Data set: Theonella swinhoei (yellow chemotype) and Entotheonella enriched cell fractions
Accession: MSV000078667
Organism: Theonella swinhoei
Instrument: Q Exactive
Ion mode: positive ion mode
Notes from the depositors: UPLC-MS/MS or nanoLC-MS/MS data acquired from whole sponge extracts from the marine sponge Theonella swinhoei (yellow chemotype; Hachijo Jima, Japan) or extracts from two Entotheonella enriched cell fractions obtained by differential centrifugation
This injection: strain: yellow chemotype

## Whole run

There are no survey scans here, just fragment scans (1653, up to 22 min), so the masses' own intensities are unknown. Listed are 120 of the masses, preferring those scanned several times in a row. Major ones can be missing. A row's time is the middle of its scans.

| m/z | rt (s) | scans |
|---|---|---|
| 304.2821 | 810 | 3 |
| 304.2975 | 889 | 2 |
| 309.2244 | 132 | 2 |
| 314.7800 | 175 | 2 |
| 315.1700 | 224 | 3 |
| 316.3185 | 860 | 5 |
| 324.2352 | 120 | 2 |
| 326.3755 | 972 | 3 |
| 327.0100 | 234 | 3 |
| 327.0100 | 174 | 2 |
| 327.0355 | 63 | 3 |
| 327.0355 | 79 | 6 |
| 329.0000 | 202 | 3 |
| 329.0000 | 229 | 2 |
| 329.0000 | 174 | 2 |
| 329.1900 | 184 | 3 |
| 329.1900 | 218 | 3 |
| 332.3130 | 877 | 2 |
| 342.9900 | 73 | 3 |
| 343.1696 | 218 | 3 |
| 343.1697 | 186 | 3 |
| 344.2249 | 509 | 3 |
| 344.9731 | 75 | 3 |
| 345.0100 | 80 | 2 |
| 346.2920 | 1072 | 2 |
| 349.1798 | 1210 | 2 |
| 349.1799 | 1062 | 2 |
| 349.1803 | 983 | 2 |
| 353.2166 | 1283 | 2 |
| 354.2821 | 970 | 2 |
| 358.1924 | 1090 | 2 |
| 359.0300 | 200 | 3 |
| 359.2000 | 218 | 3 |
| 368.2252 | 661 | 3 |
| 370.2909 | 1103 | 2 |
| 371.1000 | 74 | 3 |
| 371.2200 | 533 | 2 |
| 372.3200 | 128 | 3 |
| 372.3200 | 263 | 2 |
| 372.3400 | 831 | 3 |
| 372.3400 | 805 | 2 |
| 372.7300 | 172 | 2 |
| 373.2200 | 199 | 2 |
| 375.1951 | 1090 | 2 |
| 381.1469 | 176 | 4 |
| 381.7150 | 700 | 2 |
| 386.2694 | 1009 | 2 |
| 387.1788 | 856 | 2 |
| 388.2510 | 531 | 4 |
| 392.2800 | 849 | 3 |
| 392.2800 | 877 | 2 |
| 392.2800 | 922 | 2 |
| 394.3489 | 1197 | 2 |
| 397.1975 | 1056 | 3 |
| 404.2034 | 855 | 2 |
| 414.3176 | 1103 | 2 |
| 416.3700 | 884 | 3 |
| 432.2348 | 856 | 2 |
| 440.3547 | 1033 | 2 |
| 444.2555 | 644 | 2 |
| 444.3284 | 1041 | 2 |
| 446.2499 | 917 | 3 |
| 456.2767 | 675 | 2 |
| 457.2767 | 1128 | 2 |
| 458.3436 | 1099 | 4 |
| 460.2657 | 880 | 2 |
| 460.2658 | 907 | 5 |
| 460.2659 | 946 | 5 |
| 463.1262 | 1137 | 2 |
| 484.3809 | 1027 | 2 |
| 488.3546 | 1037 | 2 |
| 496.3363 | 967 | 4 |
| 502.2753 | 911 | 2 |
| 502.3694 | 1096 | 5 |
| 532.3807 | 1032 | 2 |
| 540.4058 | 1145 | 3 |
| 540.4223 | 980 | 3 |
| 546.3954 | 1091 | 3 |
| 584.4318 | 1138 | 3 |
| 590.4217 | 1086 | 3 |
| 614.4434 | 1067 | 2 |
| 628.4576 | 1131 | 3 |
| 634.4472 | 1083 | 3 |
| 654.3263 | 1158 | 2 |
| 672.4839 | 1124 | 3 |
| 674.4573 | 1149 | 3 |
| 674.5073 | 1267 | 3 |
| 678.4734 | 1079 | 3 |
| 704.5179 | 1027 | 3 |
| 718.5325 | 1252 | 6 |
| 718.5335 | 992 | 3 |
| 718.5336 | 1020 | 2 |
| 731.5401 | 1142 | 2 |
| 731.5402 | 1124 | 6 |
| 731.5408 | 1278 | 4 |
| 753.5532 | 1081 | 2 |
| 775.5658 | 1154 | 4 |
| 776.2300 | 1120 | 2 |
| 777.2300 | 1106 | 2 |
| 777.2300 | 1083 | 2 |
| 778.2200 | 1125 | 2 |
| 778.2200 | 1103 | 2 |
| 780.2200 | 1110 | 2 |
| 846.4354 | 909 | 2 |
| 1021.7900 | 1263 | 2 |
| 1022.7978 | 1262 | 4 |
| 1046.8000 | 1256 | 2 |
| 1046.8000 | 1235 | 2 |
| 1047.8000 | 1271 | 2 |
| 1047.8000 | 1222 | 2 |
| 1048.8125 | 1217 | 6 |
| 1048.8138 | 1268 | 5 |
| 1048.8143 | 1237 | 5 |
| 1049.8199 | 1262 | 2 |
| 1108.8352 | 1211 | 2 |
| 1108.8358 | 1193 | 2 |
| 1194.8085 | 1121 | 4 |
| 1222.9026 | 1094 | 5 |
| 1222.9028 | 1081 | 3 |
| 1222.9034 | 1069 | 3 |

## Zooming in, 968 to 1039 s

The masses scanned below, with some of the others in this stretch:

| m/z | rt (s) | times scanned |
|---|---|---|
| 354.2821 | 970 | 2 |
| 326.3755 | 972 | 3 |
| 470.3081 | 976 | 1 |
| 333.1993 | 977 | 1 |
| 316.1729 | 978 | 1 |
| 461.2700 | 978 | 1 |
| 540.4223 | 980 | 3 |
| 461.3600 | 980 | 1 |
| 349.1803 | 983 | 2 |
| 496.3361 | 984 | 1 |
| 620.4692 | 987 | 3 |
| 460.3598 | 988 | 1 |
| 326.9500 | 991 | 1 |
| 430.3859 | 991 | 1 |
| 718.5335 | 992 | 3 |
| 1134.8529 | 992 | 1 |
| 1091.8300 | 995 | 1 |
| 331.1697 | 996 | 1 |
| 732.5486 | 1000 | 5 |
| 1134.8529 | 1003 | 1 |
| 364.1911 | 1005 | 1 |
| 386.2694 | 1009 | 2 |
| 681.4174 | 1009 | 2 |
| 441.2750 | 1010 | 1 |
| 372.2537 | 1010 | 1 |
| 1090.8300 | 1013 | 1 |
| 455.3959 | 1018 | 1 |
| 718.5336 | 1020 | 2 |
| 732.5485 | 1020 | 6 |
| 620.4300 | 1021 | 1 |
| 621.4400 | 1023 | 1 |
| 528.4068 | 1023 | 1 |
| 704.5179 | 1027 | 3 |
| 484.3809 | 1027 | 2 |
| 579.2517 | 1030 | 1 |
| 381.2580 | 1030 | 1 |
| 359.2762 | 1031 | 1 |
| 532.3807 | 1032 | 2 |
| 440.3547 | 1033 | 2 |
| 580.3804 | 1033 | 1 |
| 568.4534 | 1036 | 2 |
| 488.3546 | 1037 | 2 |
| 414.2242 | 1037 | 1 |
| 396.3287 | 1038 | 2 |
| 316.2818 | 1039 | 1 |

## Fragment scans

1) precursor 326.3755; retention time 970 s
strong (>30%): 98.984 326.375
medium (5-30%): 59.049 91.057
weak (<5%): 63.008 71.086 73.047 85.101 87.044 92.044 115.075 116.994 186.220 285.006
Best ion formula, uncertain: C22H48N+.

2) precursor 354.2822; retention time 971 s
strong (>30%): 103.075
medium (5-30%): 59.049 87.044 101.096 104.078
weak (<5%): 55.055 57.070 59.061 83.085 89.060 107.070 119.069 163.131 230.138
C17H40NO6+; most likely C17H36O6 as [M+NH4]+. No structure assigned. Likely class: Organooxygen compounds.
Annotated peaks: 163.131 = C8H19O3+; 103.075 = C5H11O2+; 101.096 = C6H13O+; 87.044 = C4H7O2+; 59.049 = C3H7O+
Chance of each structure for C17H36O6 [M+NH4]+: 0.42 CCCCOCCOCCOCOCCOCCOCCCC; 0.58 other

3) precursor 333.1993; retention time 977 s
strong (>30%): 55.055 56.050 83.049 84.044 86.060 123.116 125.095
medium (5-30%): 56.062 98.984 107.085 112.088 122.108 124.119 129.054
Ion formula C15H29N2O6+; adduct and structure open. Another ion of the same compound would help confirm this.
Annotated peaks: 129.054 = C6H9O3+; 125.095 = C8H13O+; 123.116 = C9H15+; 107.085 = C8H11+; 86.060 = C4H8NO+; 84.044 = C4H6NO+; 83.049 = C5H7O+; 56.050 = C3H6N+; 55.055 = C4H7+

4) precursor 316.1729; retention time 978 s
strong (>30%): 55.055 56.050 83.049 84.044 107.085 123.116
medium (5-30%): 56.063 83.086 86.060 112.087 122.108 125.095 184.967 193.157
Ion formula C15H26NO6+; adduct and structure open.
Annotated peaks: 193.157 = C13H21O+; 125.095 = C8H13O+; 123.116 = C9H15+; 107.085 = C8H11+; 83.086 = C6H11+; 83.049 = C5H7O+; 55.055 = C4H7+

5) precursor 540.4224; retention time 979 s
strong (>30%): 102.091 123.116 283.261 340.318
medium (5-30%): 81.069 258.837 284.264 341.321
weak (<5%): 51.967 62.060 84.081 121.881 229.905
C31H58NO6+; most likely C31H57NO6 as [M+H]+. No structure assigned. Likely class: Fatty Acyls.
Annotated peaks: 340.318 = C21H42NO2+; 283.261 = C18H35O2+; 123.116 = C9H15+; 102.091 = C5H12NO+; 84.081 = C5H10N+; 81.069 = C6H9+; 62.060 = C2H8NO+
Chance of each structure for C31H57NO6 [M+H]+: 0.23 CCCCCCCCCCCCCCCC(=O)OCCN1C(C)(C)CC(OC(=O)CCC(=O)O)CC1(C)C (in silico); 0.77 other

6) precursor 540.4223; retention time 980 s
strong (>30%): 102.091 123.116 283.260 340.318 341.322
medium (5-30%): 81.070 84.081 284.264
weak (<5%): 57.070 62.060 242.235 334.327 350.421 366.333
C31H58NO6+; most likely C31H57NO6 as [M+H]+. No structure assigned. Likely class: Fatty Acyls.
Annotated peaks: 366.333 = C23H44NO2+; 340.318 = C21H42NO2+; 283.260 = C18H35O2+; 123.116 = C9H15+; 102.091 = C5H12NO+; 84.081 = C5H10N+; 81.070 = C6H9+
Chance of each structure for C31H57NO6 [M+H]+: 0.23 CCCCCCCCCCCCCCCC(=O)OCCN1C(C)(C)CC(OC(=O)CCC(=O)O)CC1(C)C (in silico); 0.77 other

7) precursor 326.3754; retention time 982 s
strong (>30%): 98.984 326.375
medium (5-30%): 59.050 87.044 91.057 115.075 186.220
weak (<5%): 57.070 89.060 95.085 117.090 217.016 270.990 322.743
Best ion formula, uncertain: C22H48N+. Some main peaks are unassigned, so the spectrum may be mixed.

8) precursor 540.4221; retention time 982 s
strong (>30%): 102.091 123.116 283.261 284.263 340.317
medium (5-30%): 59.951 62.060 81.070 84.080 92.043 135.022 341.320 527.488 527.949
C31H58NO6+; most likely C31H57NO6 as [M+H]+. No structure assigned. Likely class: Fatty Acyls.
Annotated peaks: 340.317 = C21H42NO2+; 283.261 = C18H35O2+; 123.116 = C9H15+; 102.091 = C5H12NO+; 84.080 = C5H10N+; 81.070 = C6H9+; 62.060 = C2H8NO+
Chance of each structure for C31H57NO6 [M+H]+: 0.23 CCCCCCCCCCCCCCCC(=O)OCCN1C(C)(C)CC(OC(=O)CCC(=O)O)CC1(C)C (in silico); 0.77 other

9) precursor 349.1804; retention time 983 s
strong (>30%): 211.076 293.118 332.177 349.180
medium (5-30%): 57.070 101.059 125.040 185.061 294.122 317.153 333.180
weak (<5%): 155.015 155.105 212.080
Best ion formula, uncertain: C20H29O3S+.
Annotated peaks: 349.180 = C20H29O3S+ precursor; 332.177 = C20H28O2S+•; 293.118 = C16H21O3S+ loss of C4H8; 211.076 = C11H15O2S+; 185.061 = C9H13O2S+; 155.105 = C9H15O2+; 155.015 = C7H7O2S+; 125.040 = C7H9S+; 101.059 = C5H9O2+; 57.070 = C4H9+

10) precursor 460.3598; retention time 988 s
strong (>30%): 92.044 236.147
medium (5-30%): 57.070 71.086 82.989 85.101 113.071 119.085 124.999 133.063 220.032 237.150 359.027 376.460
Best ion formula, uncertain: C25H50NO6+.
Annotated peaks: 236.147 = C10H22NO5+; 133.063 = C9H9O+; 119.085 = C9H11+; 85.101 = C6H13+; 71.086 = C5H11+; 57.070 = C4H9+

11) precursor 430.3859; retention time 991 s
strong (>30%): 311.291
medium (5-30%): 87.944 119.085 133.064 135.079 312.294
[M]+ of C25H52NO4; a weak lead is bis(2-hydroxyethyl)-methyl-(2-octadecanoyloxyethyl)azanium, CCCCCCCCCCCCCCCCCC(=O)OCC[N+](C)(CCO)CCO or something close to it.
Annotated peaks: 311.291 = C20H39O2+; 135.079 = C9H11O+; 133.064 = C9H9O+; 119.085 = C9H11+

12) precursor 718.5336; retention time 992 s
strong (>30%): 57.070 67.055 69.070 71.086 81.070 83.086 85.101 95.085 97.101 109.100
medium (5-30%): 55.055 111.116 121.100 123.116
Ion formula C39H77NO8P+; adduct and structure open.
Annotated peaks: 123.116 = C9H15+; 121.100 = C9H13+; 111.116 = C8H15+; 109.100 = C8H13+; 97.101 = C7H13+; 95.085 = C7H11+; 85.101 = C6H13+; 83.086 = C6H11+; 81.070 = C6H9+; 71.086 = C5H11+; 69.070 = C5H9+; 67.055 = C5H7+; 57.070 = C4H9+; 55.055 = C4H7+

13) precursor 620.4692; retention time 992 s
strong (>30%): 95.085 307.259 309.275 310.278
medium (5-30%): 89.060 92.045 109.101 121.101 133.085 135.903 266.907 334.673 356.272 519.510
Low-mass fragments fit 121.101 C9H13+, 109.101 C8H13+, 95.085 C7H11+, 89.060 C4H9O2+.

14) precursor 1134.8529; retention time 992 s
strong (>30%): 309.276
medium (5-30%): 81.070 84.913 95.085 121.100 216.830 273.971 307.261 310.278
Low-mass fragments fit 121.100 C9H13+, 95.085 C7H11+, 81.070 C6H9+.

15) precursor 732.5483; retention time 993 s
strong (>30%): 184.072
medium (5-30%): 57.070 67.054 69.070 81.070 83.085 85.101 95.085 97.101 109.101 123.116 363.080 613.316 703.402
Fragments are those of a phosphatidylcholine. Mass fits PC 32:1, C40H78NO8P, as [M+H]+.
Annotated peaks: 184.072 = C5H15NO4P+; 123.116 = C9H15+; 109.101 = C8H13+; 97.101 = C7H13+; 95.085 = C7H11+; 85.101 = C6H13+; 83.085 = C6H11+; 81.070 = C6H9+; 69.070 = C5H9+; 67.054 = C5H7+; 57.070 = C4H9+

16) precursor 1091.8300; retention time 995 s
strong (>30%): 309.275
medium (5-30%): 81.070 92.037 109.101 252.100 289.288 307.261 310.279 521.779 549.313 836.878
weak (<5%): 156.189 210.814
Low-mass fragments fit 109.101 C8H13+, 81.070 C6H9+.

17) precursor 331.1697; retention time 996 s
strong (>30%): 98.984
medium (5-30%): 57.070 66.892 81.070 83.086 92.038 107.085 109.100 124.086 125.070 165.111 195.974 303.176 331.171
Ranked ion formulas (unconfirmed): C14H28NaO7+, score 0.43. Losses from the precursor: CO to 303.176. Low-mass fragments fit 124.086 C6H10N3+, 109.100 C8H13+, 107.085 C8H11+, 83.086 C6H11+, 81.070 C6H9+.

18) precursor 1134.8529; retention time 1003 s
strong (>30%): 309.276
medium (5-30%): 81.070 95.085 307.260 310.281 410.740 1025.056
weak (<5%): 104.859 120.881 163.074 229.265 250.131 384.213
Low-mass fragments fit 95.085 C7H11+, 81.070 C6H9+.

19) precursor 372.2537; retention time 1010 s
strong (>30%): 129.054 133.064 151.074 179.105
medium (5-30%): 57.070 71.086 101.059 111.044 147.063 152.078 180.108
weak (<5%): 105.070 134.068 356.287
Ranked ion formulas (unconfirmed): C20H38NO3S+, score 0.81. Top candidate: [M+H]+ of C20H37NO3S. Under C20H38NO3S+: assigned product ions: 179.105 C11H15O2+, 151.074 C9H11O2+, 133.064 C9H9O+, 129.054 C6H9O3+, 111.044 C6H7O2+, 105.070 C8H9+, 101.059 C5H9O2+, 71.086 C5H11+, 57.070 C4H9+.

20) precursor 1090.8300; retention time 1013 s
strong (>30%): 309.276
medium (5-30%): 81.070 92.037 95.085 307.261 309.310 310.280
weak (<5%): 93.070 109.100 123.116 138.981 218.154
Best ion formula, uncertain: C60H116NO15+.
Annotated peaks: 309.276 = C20H37O2+; 307.261 = C20H35O2+; 123.116 = C9H15+; 95.085 = C7H11+; 81.070 = C6H9+
Chance of each structure for C60H112O15 [M+NH4]+: 0.12 CCCCCC=CCC=CCCCCCCCC(=O)OCCOCCOCCOCCOCCOCCOCCOCCOCCOCCOCCOCCOC(=O)CCCCCCCC=CCCCCCCCC (in silico); 0.88 other

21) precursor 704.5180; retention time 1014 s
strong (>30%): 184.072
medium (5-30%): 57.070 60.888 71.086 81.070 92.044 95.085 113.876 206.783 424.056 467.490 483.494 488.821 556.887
PC 30:1, C38H74NO8P, [M+H]+; phosphatidylcholine by its class-specific fragments.
Annotated peaks: 184.072 = C5H15NO4P+; 95.085 = C7H11+; 81.070 = C6H9+; 71.086 = C5H11+; 57.070 = C4H9+

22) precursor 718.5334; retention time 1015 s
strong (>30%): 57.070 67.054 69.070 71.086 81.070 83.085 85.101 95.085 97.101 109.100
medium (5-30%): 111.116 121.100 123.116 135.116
Ion formula C39H77NO8P+; adduct and structure open. Likely class: Glycerophospholipids.
Annotated peaks: 135.116 = C10H15+; 123.116 = C9H15+; 121.100 = C9H13+; 111.116 = C8H15+; 109.100 = C8H13+; 97.101 = C7H13+; 95.085 = C7H11+; 85.101 = C6H13+; 83.085 = C6H11+; 81.070 = C6H9+; 71.086 = C5H11+; 69.070 = C5H9+; 67.054 = C5H7+; 57.070 = C4H9+

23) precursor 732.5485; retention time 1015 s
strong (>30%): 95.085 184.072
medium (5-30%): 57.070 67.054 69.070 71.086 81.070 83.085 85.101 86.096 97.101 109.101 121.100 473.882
phosphatidylcholine; PC 32:1; C40H78NO8P; [M+H]+. Only the total of carbons and double bonds is known.
Annotated peaks: 184.072 = C5H15NO4P+; 121.100 = C9H13+; 109.101 = C8H13+; 97.101 = C7H13+; 95.085 = C7H11+; 86.096 = C5H12N+; 85.101 = C6H13+; 83.085 = C6H11+; 81.070 = C6H9+; 71.086 = C5H11+; 69.070 = C5H9+; 67.054 = C5H7+; 57.070 = C4H9+

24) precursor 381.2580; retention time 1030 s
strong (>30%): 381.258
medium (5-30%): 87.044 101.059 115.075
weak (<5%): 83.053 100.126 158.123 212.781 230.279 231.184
Ion formula C20H38NaO5+; adduct and structure open. Another ion of the same compound would help confirm this.

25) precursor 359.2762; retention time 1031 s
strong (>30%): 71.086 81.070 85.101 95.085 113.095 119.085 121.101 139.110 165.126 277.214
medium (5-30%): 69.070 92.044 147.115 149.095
C20H39O5+; most likely C20H38O5 as [M+H]+. No structure assigned. Likely class: Fatty Acyls.
Annotated peaks: 277.214 = C18H29O2+; 165.126 = C11H17O+; 149.095 = C10H13O+; 147.115 = C11H15+; 139.110 = C9H15O+; 121.101 = C9H13+; 119.085 = C9H11+; 113.095 = C7H13O+; 95.085 = C7H11+; 85.101 = C6H13+; 81.070 = C6H9+; 71.086 = C5H11+; 69.070 = C5H9+

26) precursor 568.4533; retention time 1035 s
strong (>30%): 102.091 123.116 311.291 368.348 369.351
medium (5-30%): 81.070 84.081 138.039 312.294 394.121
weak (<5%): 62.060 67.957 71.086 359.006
C33H62NO6+; most likely C33H61NO6 as [M+H]+. No structure assigned. Likely class: Fatty Acyls.
Annotated peaks: 368.348 = C23H46NO2+; 311.291 = C20H39O2+; 138.039 = C3H8NO5+; 123.116 = C9H15+; 102.091 = C5H12NO+; 84.081 = C5H10N+; 81.070 = C6H9+; 71.086 = C5H11+; 62.060 = C2H8NO+
Chance of each structure for C33H61NO6 [M+H]+: 0.22 CCCCCCCCCCCCCCCCCC(=O)OCCN1C(C)(C)CC(OC(=O)CCC(=O)O)CC1(C)C (in silico); 0.78 other

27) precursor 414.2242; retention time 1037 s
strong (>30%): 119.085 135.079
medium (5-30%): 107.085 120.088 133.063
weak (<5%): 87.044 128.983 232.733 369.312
C24H32NO5+; most likely C24H28O5 as [M+NH4]+. No structure assigned.
Annotated peaks: 135.079 = C9H11O+; 133.063 = C9H9O+; 119.085 = C9H11+; 107.085 = C8H11+

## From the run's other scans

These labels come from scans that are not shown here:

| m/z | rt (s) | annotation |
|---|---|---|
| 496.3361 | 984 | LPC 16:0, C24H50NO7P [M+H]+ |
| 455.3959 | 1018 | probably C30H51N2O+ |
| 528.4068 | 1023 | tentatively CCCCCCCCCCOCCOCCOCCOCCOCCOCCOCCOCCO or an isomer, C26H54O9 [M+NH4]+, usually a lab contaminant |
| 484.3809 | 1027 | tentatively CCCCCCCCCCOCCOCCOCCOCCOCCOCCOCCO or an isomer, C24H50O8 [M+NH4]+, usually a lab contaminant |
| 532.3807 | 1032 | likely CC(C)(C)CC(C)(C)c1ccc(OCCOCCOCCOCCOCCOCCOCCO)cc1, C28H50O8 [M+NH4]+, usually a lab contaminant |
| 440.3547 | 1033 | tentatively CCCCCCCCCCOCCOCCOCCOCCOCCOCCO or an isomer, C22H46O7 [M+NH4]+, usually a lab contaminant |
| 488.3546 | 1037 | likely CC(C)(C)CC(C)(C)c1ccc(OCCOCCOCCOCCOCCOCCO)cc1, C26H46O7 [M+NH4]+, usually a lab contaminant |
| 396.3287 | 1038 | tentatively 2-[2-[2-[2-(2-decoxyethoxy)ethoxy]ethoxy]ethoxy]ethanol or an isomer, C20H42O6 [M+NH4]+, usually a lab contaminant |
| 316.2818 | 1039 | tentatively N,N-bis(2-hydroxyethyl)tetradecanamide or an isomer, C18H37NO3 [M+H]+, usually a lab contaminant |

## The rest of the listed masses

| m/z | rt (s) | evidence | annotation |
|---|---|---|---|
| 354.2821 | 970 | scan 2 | probably C17H36O6 [M+NH4]+ |
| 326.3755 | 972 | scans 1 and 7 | tentatively C22H48N+ |
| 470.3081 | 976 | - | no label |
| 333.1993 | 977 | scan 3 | probably C15H29N2O6+ |
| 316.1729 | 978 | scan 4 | C15H26NO6+ |
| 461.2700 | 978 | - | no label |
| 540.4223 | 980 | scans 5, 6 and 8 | probably C31H57NO6 [M+H]+ |
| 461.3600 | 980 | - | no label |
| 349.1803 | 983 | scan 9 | tentatively C20H29O3S+ |
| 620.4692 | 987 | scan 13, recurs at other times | no label (perhaps background, or a peak's tail) |
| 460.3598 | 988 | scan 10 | tentatively C25H50NO6+ |
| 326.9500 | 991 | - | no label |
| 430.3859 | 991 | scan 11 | tentatively bis(2-hydroxyethyl)-methyl-(2-octadecanoyloxyethyl)azanium or an isomer, C25H52NO4 [M]+, usually a lab contaminant |
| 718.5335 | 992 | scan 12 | C39H77NO8P+ |
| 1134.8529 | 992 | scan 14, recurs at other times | no label (perhaps background, or a peak's tail) |
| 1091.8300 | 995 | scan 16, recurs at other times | no label (perhaps background, or a peak's tail) |
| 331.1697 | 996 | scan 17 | no label |
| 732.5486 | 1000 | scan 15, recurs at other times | PC 32:1, C40H78NO8P [M+H]+ (perhaps background, or a peak's tail) |
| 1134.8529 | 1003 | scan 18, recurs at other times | no label (perhaps background, or a peak's tail) |
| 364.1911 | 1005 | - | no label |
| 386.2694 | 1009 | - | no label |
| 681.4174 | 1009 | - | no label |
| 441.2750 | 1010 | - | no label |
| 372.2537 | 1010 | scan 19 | no label |
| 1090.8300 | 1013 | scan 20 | tentatively C60H116NO15+ |
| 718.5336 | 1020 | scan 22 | C39H77NO8P+ |
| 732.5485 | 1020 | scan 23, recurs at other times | PC 32:1, C40H78NO8P [M+H]+ (perhaps background, or a peak's tail) |
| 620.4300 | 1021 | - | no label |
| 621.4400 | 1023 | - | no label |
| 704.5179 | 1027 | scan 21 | PC 30:1, C38H74NO8P [M+H]+ |
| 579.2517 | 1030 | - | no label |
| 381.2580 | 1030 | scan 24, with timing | probably [M+Na]+ of the molecule that gives 359.2762 (C20H38O5) |
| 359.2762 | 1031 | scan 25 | probably C20H38O5 [M+H]+ |
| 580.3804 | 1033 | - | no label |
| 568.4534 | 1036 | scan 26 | probably C33H61NO6 [M+H]+ |
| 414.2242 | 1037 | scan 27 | probably C24H28O5 [M+NH4]+ |

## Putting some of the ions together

- At 1031 s, 2 masses probably come from one molecule, C20H38O5: 359.2762 [M+H]+ and 381.2580 [M+Na]+.